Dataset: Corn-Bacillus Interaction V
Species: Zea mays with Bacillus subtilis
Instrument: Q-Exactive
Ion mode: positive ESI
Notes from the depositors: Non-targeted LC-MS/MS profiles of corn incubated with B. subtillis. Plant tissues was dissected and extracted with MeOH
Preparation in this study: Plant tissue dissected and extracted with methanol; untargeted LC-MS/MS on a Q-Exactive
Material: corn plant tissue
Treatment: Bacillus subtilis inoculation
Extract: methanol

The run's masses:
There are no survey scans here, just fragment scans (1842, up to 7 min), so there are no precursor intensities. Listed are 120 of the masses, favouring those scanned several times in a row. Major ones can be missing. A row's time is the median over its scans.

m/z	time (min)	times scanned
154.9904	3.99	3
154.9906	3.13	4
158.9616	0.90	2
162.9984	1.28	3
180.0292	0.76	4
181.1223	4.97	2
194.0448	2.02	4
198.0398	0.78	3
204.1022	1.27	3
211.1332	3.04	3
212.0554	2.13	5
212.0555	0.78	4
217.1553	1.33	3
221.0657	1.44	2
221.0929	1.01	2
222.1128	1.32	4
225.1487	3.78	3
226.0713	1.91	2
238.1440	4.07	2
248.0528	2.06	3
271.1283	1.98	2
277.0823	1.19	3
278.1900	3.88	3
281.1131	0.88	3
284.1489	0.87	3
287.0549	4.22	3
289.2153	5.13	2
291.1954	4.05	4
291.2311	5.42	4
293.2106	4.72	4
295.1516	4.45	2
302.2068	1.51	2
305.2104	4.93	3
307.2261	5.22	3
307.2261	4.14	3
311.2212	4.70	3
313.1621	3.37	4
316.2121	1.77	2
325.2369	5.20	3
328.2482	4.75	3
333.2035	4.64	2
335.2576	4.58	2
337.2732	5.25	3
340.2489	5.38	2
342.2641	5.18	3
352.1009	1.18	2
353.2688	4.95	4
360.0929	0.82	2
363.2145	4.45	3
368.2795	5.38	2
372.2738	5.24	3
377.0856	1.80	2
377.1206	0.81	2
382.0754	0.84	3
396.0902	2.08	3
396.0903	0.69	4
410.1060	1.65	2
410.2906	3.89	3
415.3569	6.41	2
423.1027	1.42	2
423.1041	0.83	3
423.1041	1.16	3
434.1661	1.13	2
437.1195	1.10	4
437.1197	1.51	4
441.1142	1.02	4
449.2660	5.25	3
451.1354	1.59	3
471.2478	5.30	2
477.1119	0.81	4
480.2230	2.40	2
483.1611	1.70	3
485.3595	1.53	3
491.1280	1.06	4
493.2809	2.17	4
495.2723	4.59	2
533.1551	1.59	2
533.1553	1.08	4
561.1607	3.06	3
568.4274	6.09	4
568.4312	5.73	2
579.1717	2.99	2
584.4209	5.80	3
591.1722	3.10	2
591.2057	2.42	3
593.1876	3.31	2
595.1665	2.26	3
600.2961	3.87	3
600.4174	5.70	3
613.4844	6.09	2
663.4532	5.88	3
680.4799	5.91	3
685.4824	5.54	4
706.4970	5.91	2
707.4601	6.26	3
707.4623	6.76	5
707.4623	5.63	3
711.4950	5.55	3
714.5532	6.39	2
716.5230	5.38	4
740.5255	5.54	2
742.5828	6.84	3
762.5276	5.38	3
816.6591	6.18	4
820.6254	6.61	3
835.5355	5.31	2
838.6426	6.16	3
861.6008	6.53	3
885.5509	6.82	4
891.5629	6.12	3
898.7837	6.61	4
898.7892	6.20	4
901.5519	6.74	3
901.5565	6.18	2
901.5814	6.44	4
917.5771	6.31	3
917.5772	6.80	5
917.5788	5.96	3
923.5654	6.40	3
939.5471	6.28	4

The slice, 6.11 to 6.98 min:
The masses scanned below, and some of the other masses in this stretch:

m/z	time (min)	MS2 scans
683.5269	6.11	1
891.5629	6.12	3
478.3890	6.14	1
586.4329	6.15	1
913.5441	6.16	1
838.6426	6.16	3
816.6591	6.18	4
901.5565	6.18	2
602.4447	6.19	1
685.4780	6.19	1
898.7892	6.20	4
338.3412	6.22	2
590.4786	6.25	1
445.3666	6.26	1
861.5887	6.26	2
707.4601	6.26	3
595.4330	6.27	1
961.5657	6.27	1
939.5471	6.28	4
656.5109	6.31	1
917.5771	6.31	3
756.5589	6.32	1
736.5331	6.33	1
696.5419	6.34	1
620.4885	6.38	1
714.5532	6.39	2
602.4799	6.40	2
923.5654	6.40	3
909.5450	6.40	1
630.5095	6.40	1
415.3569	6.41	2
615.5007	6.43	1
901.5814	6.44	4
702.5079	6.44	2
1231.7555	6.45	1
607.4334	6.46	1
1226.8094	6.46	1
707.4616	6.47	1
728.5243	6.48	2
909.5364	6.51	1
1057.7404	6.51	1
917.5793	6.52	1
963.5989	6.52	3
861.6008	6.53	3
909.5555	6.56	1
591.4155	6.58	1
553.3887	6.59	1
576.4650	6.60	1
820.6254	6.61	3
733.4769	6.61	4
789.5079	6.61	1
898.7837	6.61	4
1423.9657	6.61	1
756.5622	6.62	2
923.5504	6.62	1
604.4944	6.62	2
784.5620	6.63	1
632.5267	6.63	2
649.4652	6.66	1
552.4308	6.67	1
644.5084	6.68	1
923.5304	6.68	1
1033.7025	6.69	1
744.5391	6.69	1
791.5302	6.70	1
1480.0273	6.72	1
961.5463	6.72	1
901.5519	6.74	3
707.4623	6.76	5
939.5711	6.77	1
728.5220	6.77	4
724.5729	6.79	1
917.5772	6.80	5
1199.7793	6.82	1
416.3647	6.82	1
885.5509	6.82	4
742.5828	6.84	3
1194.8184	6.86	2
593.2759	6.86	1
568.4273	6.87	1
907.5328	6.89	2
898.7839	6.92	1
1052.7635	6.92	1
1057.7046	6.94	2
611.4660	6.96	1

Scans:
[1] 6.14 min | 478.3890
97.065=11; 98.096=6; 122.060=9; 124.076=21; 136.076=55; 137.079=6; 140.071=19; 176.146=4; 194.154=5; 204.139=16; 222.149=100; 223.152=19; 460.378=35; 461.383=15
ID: Ion formula C29H52NO4+; adduct and structure open.
Peak formulas, by exact mass:
- 97.065 C6H9O+
- 98.096 C6H12N+
- 122.060 C7H8NO+
- 124.076 C7H10NO+
- 136.076 C8H10NO+
- 140.071 C7H10NO2+
- 194.154 C12H20NO+
- 204.139 C13H18NO+
- 222.149 C13H20NO2+
- 460.378 C29H50NO3+ (loss of H2O)

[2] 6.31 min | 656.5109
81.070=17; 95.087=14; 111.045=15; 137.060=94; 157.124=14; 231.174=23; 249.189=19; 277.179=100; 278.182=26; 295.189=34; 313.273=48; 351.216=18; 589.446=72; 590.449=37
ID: Likely formula C37H66O8 ([M+NH4]+, ion C37H70NO8+).
Peak formulas, by exact mass:
- 81.070 C6H9+
- 95.087 C7H11+
- 137.060 C8H9O2+
- 231.174 C16H23O+
- 277.179 C17H25O3+
- 295.189 C17H27O4+
- 313.273 C19H37O3+
- 351.216 C20H31O5+
- 589.446 C36H61O6+

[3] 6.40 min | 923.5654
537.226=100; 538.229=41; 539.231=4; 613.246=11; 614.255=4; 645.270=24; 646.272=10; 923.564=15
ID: Tentative composition C56H76N4NaO6+. This ion alone may not settle the call.
Peak formulas, by exact mass:
- 613.246 C35H34N4NaO5+
- 923.564 precursor

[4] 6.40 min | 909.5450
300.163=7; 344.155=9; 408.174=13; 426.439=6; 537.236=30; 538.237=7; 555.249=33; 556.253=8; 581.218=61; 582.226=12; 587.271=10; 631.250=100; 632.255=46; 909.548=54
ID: Tentative composition C55H74N4NaO6+. This ion alone may not settle the call.
Peak formulas, by exact mass:
- 581.218 C34H30N4NaO4+
- 582.226 C36H33NNaO5+
- 631.250 C35H36N4NaO6+
- 909.548 precursor

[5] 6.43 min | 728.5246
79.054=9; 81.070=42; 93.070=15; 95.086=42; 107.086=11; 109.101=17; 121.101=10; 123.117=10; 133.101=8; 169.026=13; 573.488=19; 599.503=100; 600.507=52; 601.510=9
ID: [M+NH4]+ of C40H71O8P; probably CCCCCC=CCC=CCCCCCCCC(=O)OCC(COP(=O)(O)OC)OC(=O)CCCCCCCC=CCC=CCCCCC or a near isomer.
Peak formulas, by exact mass:
- 79.054 C6H7+
- 81.070 C6H9+
- 93.070 C7H9+
- 95.086 C7H11+
- 107.086 C8H11+
- 109.101 C8H13+
- 121.101 C9H13+
- 123.117 C9H15+
- 133.101 C10H13+
- 169.026 C4H10O5P+
- 573.488 C37H65O4+ (loss of C3H10NO4P)
- 599.503 C39H67O4+

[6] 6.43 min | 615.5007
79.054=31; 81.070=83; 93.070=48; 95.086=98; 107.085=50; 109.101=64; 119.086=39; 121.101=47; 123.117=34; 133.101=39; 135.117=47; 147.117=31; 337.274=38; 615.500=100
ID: Ion formula C39H67O5+; adduct and structure open. Likely class: Glycerolipids.
Peak formulas, by exact mass:
- 79.054 C6H7+
- 81.070 C6H9+
- 93.070 C7H9+
- 95.086 C7H11+
- 107.085 C8H11+
- 109.101 C8H13+
- 119.086 C9H11+
- 121.101 C9H13+
- 123.117 C9H15+
- 133.101 C10H13+
- 135.117 C10H15+
- 147.117 C11H15+
- 337.274 C21H37O3+
- 615.500 precursor

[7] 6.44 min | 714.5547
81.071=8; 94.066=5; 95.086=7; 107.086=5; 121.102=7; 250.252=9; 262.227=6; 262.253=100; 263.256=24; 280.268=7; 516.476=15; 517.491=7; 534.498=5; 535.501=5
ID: A weak lead: HexCer 34:2;O3, C40H75NO9, [M+H]+.
Peak formulas, by exact mass:
- 81.071 C6H9+
- 94.066 C6H8N+
- 95.086 C7H11+
- 107.086 C8H11+
- 250.252 C17H32N+
- 262.253 C18H32N+
- 516.476 C34H62NO2+ (loss of C6H14O7)

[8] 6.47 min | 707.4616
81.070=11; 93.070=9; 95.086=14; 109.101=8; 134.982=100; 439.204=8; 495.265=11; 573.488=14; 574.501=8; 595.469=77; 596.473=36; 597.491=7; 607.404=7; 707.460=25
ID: Tentative composition C38H69NaO8P+. A better scan would help confirm this.
Structure candidates for C38H69O8P [M+Na]+, most likely first:
- CCC=CCC=CCC=CCCCCCCCC(=O)OC(COC(=O)CCCCCCCCCCCCCCC)COP(=O)(O)OC 0.12
- CCCC=CCC=CCCCCCCCC(=O)OC(COC(=O)CCCCCCCC=CCCCCCCCC)COP(=O)(O)OC 0.04
- CCC=CCC=CCC=CCCCCCCCCCC(=O)OC(COC(=O)CCCCCCCCCCCCC)COP(=O)(O)OC 0.04
- other 0.80
Peak formulas, by exact mass:
- 81.070 C6H9+
- 93.070 C7H9+
- 95.086 C7H11+
- 109.101 C8H13+
- 134.982 CH5NaO4P+
- 707.460 precursor

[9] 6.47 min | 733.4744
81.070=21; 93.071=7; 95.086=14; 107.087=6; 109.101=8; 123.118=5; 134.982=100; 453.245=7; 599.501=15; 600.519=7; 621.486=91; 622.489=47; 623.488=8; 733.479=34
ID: [M+Na]+ of C40H71O8P; a weak lead is CCCCCC=CCC=CCCCCCCCC(=O)OCC(COP(=O)(O)OC)OC(=O)CCCCCCCC=CCC=CCCCCC or something close to it.
Peak formulas, by exact mass:
- 81.070 C6H9+
- 93.071 C7H9+
- 95.086 C7H11+
- 109.101 C8H13+
- 134.982 CH5NaO4P+
- 733.479 precursor

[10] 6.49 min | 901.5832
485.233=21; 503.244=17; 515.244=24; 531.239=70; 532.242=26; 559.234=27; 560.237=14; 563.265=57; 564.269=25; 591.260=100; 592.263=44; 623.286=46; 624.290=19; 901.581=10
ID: Likely formula C56H76N4O6 ([M+H]+, ion C56H77N4O6+).
Structure candidates for C56H76N4O6 [M+H]+, most likely first:
- C=CC1=C(C)C2=NC1=CC1=NC(=CC3=C(C)C4=C(O)C(OC)(C(=O)OC)C(=C5NC(=C2)C(C)C5CCC(=O)OCC=C(C)CCCC(C)CCCC(C)CCCC(C)C)C4=N3)C(CC)=C1C 0.19
- other 0.81
Peak formulas, by exact mass:
- 531.239 C33H31N4O3+
- 559.234 C34H31N4O4+
- 563.265 C34H35N4O4+
- 591.260 C35H35N4O5+
- 623.286 C36H39N4O6+
- 901.581 precursor

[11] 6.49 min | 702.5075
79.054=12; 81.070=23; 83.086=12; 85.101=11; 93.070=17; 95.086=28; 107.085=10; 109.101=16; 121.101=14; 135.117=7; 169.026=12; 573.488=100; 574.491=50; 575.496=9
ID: Tentative composition C38H73NO8P+.
Peak formulas, by exact mass:
- 79.054 C6H7+
- 81.070 C6H9+
- 83.086 C6H11+
- 85.101 C6H13+
- 93.070 C7H9+
- 95.086 C7H11+
- 107.085 C8H11+
- 109.101 C8H13+
- 121.101 C9H13+
- 135.117 C10H15+
- 169.026 C4H10O5P+
- 573.488 C37H65O4+

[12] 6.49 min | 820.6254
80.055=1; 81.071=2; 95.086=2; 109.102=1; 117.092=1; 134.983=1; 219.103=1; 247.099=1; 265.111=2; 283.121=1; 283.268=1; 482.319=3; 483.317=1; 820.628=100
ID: Fragments with one fitting formula: 117.092 C6H13O2+, 109.102 C8H13+, 95.086 C7H11+, 81.071 C6H9+. No confident formula. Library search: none.

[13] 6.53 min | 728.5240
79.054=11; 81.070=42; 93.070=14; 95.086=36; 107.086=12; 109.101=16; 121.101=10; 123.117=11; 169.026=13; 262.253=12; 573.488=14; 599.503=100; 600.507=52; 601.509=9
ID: [M+NH4]+ of C40H71O8P; probably CCCCCC=CCC=CCCCCCCCC(=O)OCC(COP(=O)(O)OC)OC(=O)CCCCCCCC=CCC=CCCCCC or a near isomer.
Peak formulas, by exact mass:
- 79.054 C6H7+
- 81.070 C6H9+
- 93.070 C7H9+
- 95.086 C7H11+
- 107.086 C8H11+
- 109.101 C8H13+
- 121.101 C9H13+
- 123.117 C9H15+
- 169.026 C4H10O5P+
- 262.253 C18H32N+
- 573.488 C37H65O4+ (loss of C3H10NO4P)
- 599.503 C39H67O4+

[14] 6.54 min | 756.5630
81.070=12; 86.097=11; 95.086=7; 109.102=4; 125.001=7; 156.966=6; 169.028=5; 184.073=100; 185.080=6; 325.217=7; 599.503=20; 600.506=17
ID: Fragments with one fitting formula: 95.086 C7H11+, 86.097 C5H12N+, 81.070 C6H9+. No confident formula. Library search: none.

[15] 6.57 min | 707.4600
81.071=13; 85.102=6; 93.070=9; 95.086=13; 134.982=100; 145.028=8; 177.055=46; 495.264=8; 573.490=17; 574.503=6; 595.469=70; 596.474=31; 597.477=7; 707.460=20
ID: Tentative composition C38H69NaO8P+. A better scan would help confirm this.
Structure candidates for C38H69O8P [M+Na]+, most likely first:
- CCC=CCC=CCC=CCCCCCCCC(=O)OC(COC(=O)CCCCCCCCCCCCCCC)COP(=O)(O)OC 0.11
- CCCC=CCC=CCCCCCCCC(=O)OC(COC(=O)CCCCCCCC=CCCCCCCCC)COP(=O)(O)OC 0.04
- CCC=CCC=CCC=CCCCCCCCCCC(=O)OC(COC(=O)CCCCCCCCCCCCC)COP(=O)(O)OC 0.04
- other 0.81
Peak formulas, by exact mass:
- 81.071 C6H9+
- 85.102 C6H13+
- 93.070 C7H9+
- 95.086 C7H11+
- 134.982 CH5NaO4P+
- 145.028 C9H5O2+
- 177.055 C10H9O3+
- 573.490 C37H65O4+ (loss of CH4NaO4P)
- 707.460 precursor

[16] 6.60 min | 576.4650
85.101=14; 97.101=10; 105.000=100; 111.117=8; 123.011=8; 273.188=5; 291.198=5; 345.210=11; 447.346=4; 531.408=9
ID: Likely formula C32H62O5S ([M+NH4]+, ion C32H66NO5S+). Likely class: Carboxylic acids and derivatives.
Peak formulas, by exact mass:
- 85.101 C6H13+
- 97.101 C7H13+
- 105.000 C3H5O2S+
- 111.117 C8H15+
- 123.011 C3H7O3S+
- 273.188 C15H29O2S+
- 291.198 C15H31O3S+
- 531.408 C30H59O5S+ (loss of C2H7N)

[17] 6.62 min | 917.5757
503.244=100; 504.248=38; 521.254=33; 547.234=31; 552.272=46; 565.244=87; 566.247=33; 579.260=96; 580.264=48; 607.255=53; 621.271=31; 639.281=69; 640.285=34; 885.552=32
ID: Tentative composition C56H77N4O7+.
Structure candidates for C56H76N4O7 [M+H]+, most likely first:
- C=Cc1c(C)c2cc3nc(c4c5nc(cc6[nH]c(cc1[nH]2)c(C)c6CC)C(C)=C5C(=O)OC4(OC)C(=O)OC)C(CCC(=O)OCC=C(C)CCCC(C)CCCC(C)CCCC(C)C)C3C 0.26
- C=Cc1c2[nH]c(c1C)C=C1N=C(C(=C(O)C(=O)OC)C3=NC(=CC4=NC(=C2)C(C)=C4CC)C(C)=C3C(=O)OC)C(CCC(=O)OCC=C(C)CCCC(C)CCCC(C)CCCC(C)C)C1C 0.04
- other 0.70
Peak formulas, by exact mass:
- 547.234 C33H31N4O4+
- 565.244 C33H33N4O5+
- 579.260 C34H35N4O5+
- 607.255 C35H35N4O6+
- 621.271 C36H37N4O6+
- 639.281 C36H39N4O7+
- 885.552 C55H73N4O6+ (loss of CH4O)

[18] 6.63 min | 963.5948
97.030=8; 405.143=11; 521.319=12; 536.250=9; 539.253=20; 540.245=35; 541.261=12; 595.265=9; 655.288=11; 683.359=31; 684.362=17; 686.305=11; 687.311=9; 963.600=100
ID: No confident formula. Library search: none.

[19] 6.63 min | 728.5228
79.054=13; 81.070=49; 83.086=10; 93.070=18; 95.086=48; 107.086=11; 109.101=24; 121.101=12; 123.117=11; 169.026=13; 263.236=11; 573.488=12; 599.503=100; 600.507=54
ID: [M+NH4]+ of C40H71O8P; probably CCCCCC=CCC=CCCCCCCCC(=O)OCC(COP(=O)(O)OC)OC(=O)CCCCCCCC=CCC=CCCCCC or a near isomer.
Peak formulas, by exact mass:
- 79.054 C6H7+
- 81.070 C6H9+
- 83.086 C6H11+
- 93.070 C7H9+
- 95.086 C7H11+
- 107.086 C8H11+
- 109.101 C8H13+
- 121.101 C9H13+
- 123.117 C9H15+
- 169.026 C4H10O5P+
- 263.236 C18H31O+
- 573.488 C37H65O4+ (loss of C3H10NO4P)
- 599.503 C39H67O4+

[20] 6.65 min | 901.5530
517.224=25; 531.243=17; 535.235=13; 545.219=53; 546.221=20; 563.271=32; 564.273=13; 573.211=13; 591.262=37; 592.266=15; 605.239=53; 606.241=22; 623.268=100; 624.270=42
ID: Likely formula C55H72N4O7 ([M+H]+, ion C55H73N4O7+). A better scan would help confirm this.
Structure candidates for C55H72N4O7 [M+H]+, most likely first:
- C=Cc1c(C)c2cc3nc(c4c5[nH]c(cc6nc(cc1[nH]2)C(C=O)=C6CC)c(C)c5C(=O)C4(O)C(=O)OC)C(CCC(=O)OCC=C(C)CCCC(C)CCCC(C)CCCC(C)C)C3C 0.18
- other 0.82
Peak formulas, by exact mass:
- 531.243 C35H33NO4+•
- 535.235 C32H31N4O4+
- 545.219 C33H29N4O4+
- 573.211 C34H29N4O5+
- 591.262 C35H35N4O5+
- 605.239 C35H33N4O6+

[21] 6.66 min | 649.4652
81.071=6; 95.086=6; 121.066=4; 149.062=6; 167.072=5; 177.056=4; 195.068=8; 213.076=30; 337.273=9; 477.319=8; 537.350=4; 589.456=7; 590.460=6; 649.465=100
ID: Likely formula C36H66O8 ([M+Na]+, ion C36H66NaO8+). Likely class: Carboxylic acids and derivatives. A better scan would help confirm this.
Peak formulas, by exact mass:
- 81.071 C6H9+
- 95.086 C7H11+
- 213.076 C10H13O5+
- 477.319 C26H46NaO6+ (loss of C10H20O2)
- 649.465 precursor

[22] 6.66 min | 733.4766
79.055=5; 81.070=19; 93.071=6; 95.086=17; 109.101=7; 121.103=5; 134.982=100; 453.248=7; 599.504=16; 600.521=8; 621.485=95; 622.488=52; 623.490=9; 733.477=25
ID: [M+Na]+ of C40H71O8P; a weak lead is CCCCCC=CCC=CCCCCCCCC(=O)OCC(COP(=O)(O)OC)OC(=O)CCCCCCCC=CCC=CCCCCC or something close to it.
Peak formulas, by exact mass:
- 79.055 C6H7+
- 81.070 C6H9+
- 95.086 C7H11+
- 109.101 C8H13+
- 134.982 CH5NaO4P+
- 733.477 precursor

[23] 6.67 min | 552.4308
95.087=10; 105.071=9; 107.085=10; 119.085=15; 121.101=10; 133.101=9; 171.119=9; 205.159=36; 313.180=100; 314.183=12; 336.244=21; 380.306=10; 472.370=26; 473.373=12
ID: Fragments with one fitting formula: 133.101 C10H13+, 121.101 C9H13+, 119.085 C9H11+, 107.085 C8H11+. No confident formula. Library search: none.

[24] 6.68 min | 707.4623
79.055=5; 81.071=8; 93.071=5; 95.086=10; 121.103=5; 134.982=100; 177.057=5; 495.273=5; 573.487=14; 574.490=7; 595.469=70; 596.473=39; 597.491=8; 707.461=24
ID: Tentative composition C38H69NaO8P+. A better scan would help confirm this.
Structure candidates for C38H69O8P [M+Na]+, most likely first:
- CCC=CCC=CCC=CCCCCCCCC(=O)OC(COC(=O)CCCCCCCCCCCCCCC)COP(=O)(O)OC 0.12
- CCCC=CCC=CCCCCCCCC(=O)OC(COC(=O)CCCCCCCC=CCCCCCCCC)COP(=O)(O)OC 0.04
- CCC=CCC=CCC=CCCCCCCCCCC(=O)OC(COC(=O)CCCCCCCCCCCCC)COP(=O)(O)OC 0.04
- other 0.80
Peak formulas, by exact mass:
- 79.055 C6H7+
- 81.071 C6H9+
- 93.071 C7H9+
- 95.086 C7H11+
- 134.982 CH5NaO4P+
- 707.461 precursor

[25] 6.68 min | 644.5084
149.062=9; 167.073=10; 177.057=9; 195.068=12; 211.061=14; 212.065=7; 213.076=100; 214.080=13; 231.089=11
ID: Appears at about the same time as scan 21, and together they fit one molecule, C36H66O8, as [M+Na]+ there and [M+NH4]+ here. That would make the ion C36H70NO8+.
Peak formulas, by exact mass:
- 195.068 C13H9NO+•
- 211.061 C10H11O5+
- 213.076 C10H13O5+
- 231.089 C13H13NO3+•

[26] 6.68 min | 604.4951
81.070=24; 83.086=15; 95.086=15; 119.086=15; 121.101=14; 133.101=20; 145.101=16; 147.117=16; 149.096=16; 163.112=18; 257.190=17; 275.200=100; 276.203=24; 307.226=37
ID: Tentative composition C37H66NO5+. A better scan would help confirm this.
Peak formulas, by exact mass:
- 81.070 C6H9+
- 83.086 C6H11+
- 95.086 C7H11+
- 119.086 C9H11+
- 121.101 C9H13+
- 133.101 C10H13+
- 145.101 C11H13+
- 147.117 C11H15+
- 149.096 C10H13O+
- 163.112 C11H15O+
- 257.190 C18H25O+
- 275.200 C18H27O2+
- 307.226 C19H31O3+

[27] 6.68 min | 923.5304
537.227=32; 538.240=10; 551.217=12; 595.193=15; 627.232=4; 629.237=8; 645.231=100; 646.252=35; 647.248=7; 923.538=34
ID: Elutes with scan 20, and the two masses fit one molecule, C55H72N4O7, as [M+H]+ there and [M+Na]+ here. The ion is then C55H72N4NaO7+.
Peak formulas, by exact mass:
- 595.193 C34H28N4NaO5+
- 627.232 C38H36NaO7+
- 923.538 precursor

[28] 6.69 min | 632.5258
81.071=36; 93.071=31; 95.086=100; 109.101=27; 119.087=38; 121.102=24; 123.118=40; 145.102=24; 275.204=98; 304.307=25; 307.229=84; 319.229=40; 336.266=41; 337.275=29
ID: Tentative composition C39H70NO5+.
Peak formulas, by exact mass:
- 81.071 C6H9+
- 93.071 C7H9+
- 95.086 C7H11+
- 109.101 C8H13+
- 121.102 C9H13+
- 123.118 C9H15+
- 145.102 C11H13+
- 307.229 C22H29N+•
- 336.266 C21H36O3+•
- 337.275 C21H37O3+

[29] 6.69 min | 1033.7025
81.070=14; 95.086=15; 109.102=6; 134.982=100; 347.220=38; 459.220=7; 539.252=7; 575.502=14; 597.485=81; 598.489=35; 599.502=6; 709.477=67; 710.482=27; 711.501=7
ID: Fragments with one fitting formula: 109.102 C8H13+, 95.086 C7H11+, 81.070 C6H9+. No confident formula. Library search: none.

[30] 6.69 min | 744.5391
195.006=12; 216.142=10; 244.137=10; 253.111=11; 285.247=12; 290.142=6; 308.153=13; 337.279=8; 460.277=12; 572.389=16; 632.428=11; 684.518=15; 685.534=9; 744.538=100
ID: Mass differences fit C2H4O2 to 684.518. No confident formula. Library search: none.

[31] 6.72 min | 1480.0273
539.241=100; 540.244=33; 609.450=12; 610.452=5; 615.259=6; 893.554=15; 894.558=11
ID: Tentative composition C82H149N2O16P2+. This ion alone may not settle the call. Some main peaks are unassigned, so the spectrum may be mixed.

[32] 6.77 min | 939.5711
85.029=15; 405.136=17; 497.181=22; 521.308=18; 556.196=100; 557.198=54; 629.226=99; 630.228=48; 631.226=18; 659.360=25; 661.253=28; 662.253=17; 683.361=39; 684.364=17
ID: Fragments with one fitting formula: 85.029 C4H5O2+. No confident formula. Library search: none.

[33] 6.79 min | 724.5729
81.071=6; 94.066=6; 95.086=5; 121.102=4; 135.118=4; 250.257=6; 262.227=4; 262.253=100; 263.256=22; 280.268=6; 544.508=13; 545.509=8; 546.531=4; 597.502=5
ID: Probably HexCer 36:3;O2, C42H77NO8, as [M+H]+.
Peak formulas, by exact mass:
- 81.071 C6H9+
- 94.066 C6H8N+
- 95.086 C7H11+
- 262.253 C18H32N+
- 544.508 C36H66NO2+ (loss of C6H12O6)
- 545.509 C40H65+

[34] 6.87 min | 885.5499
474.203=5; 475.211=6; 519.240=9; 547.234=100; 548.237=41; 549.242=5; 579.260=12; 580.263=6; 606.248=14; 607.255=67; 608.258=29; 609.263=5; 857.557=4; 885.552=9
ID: Likely formula C55H72N4O6 ([M+H]+, ion C55H73N4O6+).
Peak formulas, by exact mass:
- 474.203 C27H28N3O5+
- 519.240 C32H31N4O3+
- 547.234 C33H31N4O4+
- 579.260 C34H35N4O5+
- 606.248 C35H34N4O6+•
- 607.255 C35H35N4O6+
- 857.557 C54H73N4O5+ (loss of CO)
- 885.552 precursor

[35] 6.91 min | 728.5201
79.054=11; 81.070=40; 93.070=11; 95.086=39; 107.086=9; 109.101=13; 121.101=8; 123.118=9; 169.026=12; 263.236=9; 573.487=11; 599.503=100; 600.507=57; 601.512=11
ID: [M+NH4]+ of C40H71O8P; probably CCCCCC=CCC=CCCCCCCCC(=O)OCC(COP(=O)(O)OC)OC(=O)CCCCCCCC=CCC=CCCCCC or a near isomer.
Peak formulas, by exact mass:
- 79.054 C6H7+
- 81.070 C6H9+
- 93.070 C7H9+
- 95.086 C7H11+
- 107.086 C8H11+
- 109.101 C8H13+
- 121.101 C9H13+
- 169.026 C4H10O5P+
- 263.236 C18H31O+
- 573.487 C37H65O4+ (loss of C3H10NO4P)
- 599.503 C39H67O4+

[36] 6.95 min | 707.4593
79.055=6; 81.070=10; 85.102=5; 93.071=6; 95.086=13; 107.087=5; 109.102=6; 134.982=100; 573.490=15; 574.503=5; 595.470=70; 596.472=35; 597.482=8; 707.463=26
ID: [M+Na]+ of C38H69O8P; a weak lead is CCC=CCC=CCC=CCCCCCCCC(=O)OC(COC(=O)CCCCCCCCCCCCCCC)COP(=O)(O)OC or something close to it. This ion alone may not settle the call.
Peak formulas, by exact mass:
- 79.055 C6H7+
- 81.070 C6H9+
- 85.102 C6H13+
- 93.071 C7H9+
- 95.086 C7H11+
- 109.102 C8H13+
- 134.982 CH5NaO4P+
- 573.490 C37H65O4+ (loss of CH4NaO4P)
- 597.482 C37H66NaO4+ (loss of CH3O4P)
- 707.463 precursor

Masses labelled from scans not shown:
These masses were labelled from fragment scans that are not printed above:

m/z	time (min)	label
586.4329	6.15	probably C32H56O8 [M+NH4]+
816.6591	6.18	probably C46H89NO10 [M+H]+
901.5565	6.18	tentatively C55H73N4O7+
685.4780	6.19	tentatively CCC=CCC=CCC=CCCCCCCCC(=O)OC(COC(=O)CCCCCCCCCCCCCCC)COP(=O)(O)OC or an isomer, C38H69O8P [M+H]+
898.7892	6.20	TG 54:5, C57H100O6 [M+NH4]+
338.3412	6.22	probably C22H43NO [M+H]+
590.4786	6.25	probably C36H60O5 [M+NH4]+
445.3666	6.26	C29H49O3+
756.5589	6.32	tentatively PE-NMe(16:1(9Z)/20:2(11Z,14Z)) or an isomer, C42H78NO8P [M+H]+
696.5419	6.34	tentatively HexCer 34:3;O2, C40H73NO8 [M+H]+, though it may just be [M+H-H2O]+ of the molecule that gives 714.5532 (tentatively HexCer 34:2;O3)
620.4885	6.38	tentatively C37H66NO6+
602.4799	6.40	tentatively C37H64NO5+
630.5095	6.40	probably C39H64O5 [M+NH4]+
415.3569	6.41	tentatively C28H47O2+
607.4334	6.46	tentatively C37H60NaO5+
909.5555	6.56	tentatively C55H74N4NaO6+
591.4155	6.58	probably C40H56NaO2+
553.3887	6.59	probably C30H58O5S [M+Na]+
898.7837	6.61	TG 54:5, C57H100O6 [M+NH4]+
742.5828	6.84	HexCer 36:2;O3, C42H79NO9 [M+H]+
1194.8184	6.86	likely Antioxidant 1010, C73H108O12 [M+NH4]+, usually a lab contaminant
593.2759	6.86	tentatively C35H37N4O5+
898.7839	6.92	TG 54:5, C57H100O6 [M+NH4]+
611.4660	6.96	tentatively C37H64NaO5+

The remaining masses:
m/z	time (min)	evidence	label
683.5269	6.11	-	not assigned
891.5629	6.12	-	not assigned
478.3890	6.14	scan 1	C29H52NO4+
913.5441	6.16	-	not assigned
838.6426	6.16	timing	probably [M+Na]+ of the molecule that gives 816.6591 (C46H89NO10)
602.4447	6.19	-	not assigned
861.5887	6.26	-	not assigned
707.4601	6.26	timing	probably [M+Na]+ of the molecule that gives 685.4780 (C38H69O8P)
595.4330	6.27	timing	probably [M+Na]+ of the molecule that gives 590.4786 (C36H60O5)
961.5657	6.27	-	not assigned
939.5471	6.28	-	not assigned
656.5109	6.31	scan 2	probably C37H66O8 [M+NH4]+
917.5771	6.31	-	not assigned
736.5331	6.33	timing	probably [M+Na]+ of the molecule that gives 714.5532 (tentatively HexCer 34:2;O3)
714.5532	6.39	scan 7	tentatively HexCer 34:2;O3, C40H75NO9 [M+H]+
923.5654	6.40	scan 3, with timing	probably [M+Na]+ of the molecule that gives 901.5814 (C56H76N4O6)
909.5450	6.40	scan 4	tentatively C55H74N4NaO6+
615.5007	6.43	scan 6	C39H67O5+
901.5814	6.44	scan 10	probably C56H76N4O6 [M+H]+
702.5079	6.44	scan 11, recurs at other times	tentatively C38H73NO8P+ (perhaps background, or a peak's tail)
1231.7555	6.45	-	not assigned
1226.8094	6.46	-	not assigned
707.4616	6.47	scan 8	tentatively C38H69NaO8P+
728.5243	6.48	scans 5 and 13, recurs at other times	likely CCCCCC=CCC=CCCCCCCCC(=O)OCC(COP(=O)(O)OC)OC(=O)CCCCCCCC=CCC=CCCCCC or an isomer, C40H71O8P [M+NH4]+ (perhaps background, or a peak's tail)
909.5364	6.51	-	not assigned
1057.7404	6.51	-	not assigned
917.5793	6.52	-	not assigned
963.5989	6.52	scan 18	not assigned
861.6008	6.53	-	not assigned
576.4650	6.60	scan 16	probably C32H62O5S [M+NH4]+
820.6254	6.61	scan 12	not assigned
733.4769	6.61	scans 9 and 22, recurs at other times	tentatively CCCCCC=CCC=CCCCCCCCC(=O)OCC(COP(=O)(O)OC)OC(=O)CCCCCCCC=CCC=CCCCCC or an isomer, C40H71O8P [M+Na]+ (perhaps background, or a peak's tail)
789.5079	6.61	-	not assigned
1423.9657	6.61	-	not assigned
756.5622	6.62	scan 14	not assigned
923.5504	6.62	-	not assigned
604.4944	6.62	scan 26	tentatively C37H66NO5+
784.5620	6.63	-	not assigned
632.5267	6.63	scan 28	tentatively C39H70NO5+
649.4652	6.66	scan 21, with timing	probably [M+Na]+ of the molecule that gives 644.5084 (C36H66O8)
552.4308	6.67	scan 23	not assigned
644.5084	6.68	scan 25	probably C36H66O8 [M+NH4]+
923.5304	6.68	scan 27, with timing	probably [M+Na]+ of the molecule that gives 901.5519 (C55H72N4O7)
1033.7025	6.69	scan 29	not assigned
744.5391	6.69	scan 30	not assigned
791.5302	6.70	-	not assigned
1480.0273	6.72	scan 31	tentatively C82H149N2O16P2+ (the spectrum may be mixed)
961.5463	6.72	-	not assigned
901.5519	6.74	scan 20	probably C55H72N4O7 [M+H]+
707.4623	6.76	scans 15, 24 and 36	tentatively CCC=CCC=CCC=CCCCCCCCC(=O)OC(COC(=O)CCCCCCCCCCCCCCC)COP(=O)(O)OC or an isomer, C38H69O8P [M+Na]+
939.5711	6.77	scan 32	not assigned
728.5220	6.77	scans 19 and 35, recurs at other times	likely CCCCCC=CCC=CCCCCCCCC(=O)OCC(COP(=O)(O)OC)OC(=O)CCCCCCCC=CCC=CCCCCC or an isomer, C40H71O8P [M+NH4]+ (perhaps background, or a peak's tail)
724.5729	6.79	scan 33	likely HexCer 36:3;O2, C42H77NO8 [M+H]+
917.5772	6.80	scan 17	tentatively C56H77N4O7+
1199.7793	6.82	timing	probably [M+Na]+ of the molecule that gives 1194.8184 (likely Antioxidant 1010), usually a lab contaminant
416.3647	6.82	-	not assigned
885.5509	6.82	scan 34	probably C55H72N4O6 [M+H]+
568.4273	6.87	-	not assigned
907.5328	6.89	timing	probably [M+Na]+ of the molecule that gives 885.5509 (C55H72N4O6)
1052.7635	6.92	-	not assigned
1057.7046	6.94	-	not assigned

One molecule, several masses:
- At 6.18 min, 2 masses probably come from one molecule, C46H89NO10: 816.6591 [M+H]+ and 838.6426 [M+Na]+.
- At 6.19 min, 2 masses probably come from one molecule, tentatively CCC=CCC=CCC=CCCCCCCCC(=O)OC(COC(=O)CCCCCCCCCCCCCCC)COP(=O)(O)OC or an isomer (C38H69O8P): 685.4780 [M+H]+ and 707.4601 [M+Na]+.
- At 6.25 min, 2 masses probably come from one molecule, C36H60O5: 590.4786 [M+NH4]+ and 595.4330 [M+Na]+.
- At 6.39 min, 2 masses probably come from one molecule, tentatively HexCer 34:2;O3 (C40H75NO9): 714.5532 [M+H]+ and 736.5331 [M+Na]+.
- At 6.44 min, 2 masses probably come from one molecule, C56H76N4O6: 901.5814 [M+H]+ and 923.5654 [M+Na]+.
- At 6.68 min, 2 masses probably come from one molecule, C36H66O8: 644.5084 [M+NH4]+ and 649.4652 [M+Na]+.
- At 6.74 min, 2 masses probably come from one molecule, C55H72N4O7: 901.5519 [M+H]+ and 923.5304 [M+Na]+.
- At 6.82 min, 2 masses probably come from one molecule, C55H72N4O6: 885.5509 [M+H]+ and 907.5328 [M+Na]+.
- At 6.86 min, 2 masses probably come from one molecule, likely Antioxidant 1010 (C73H108O12), usually a lab contaminant: 1194.8184 [M+NH4]+ and 1199.7793 [M+Na]+.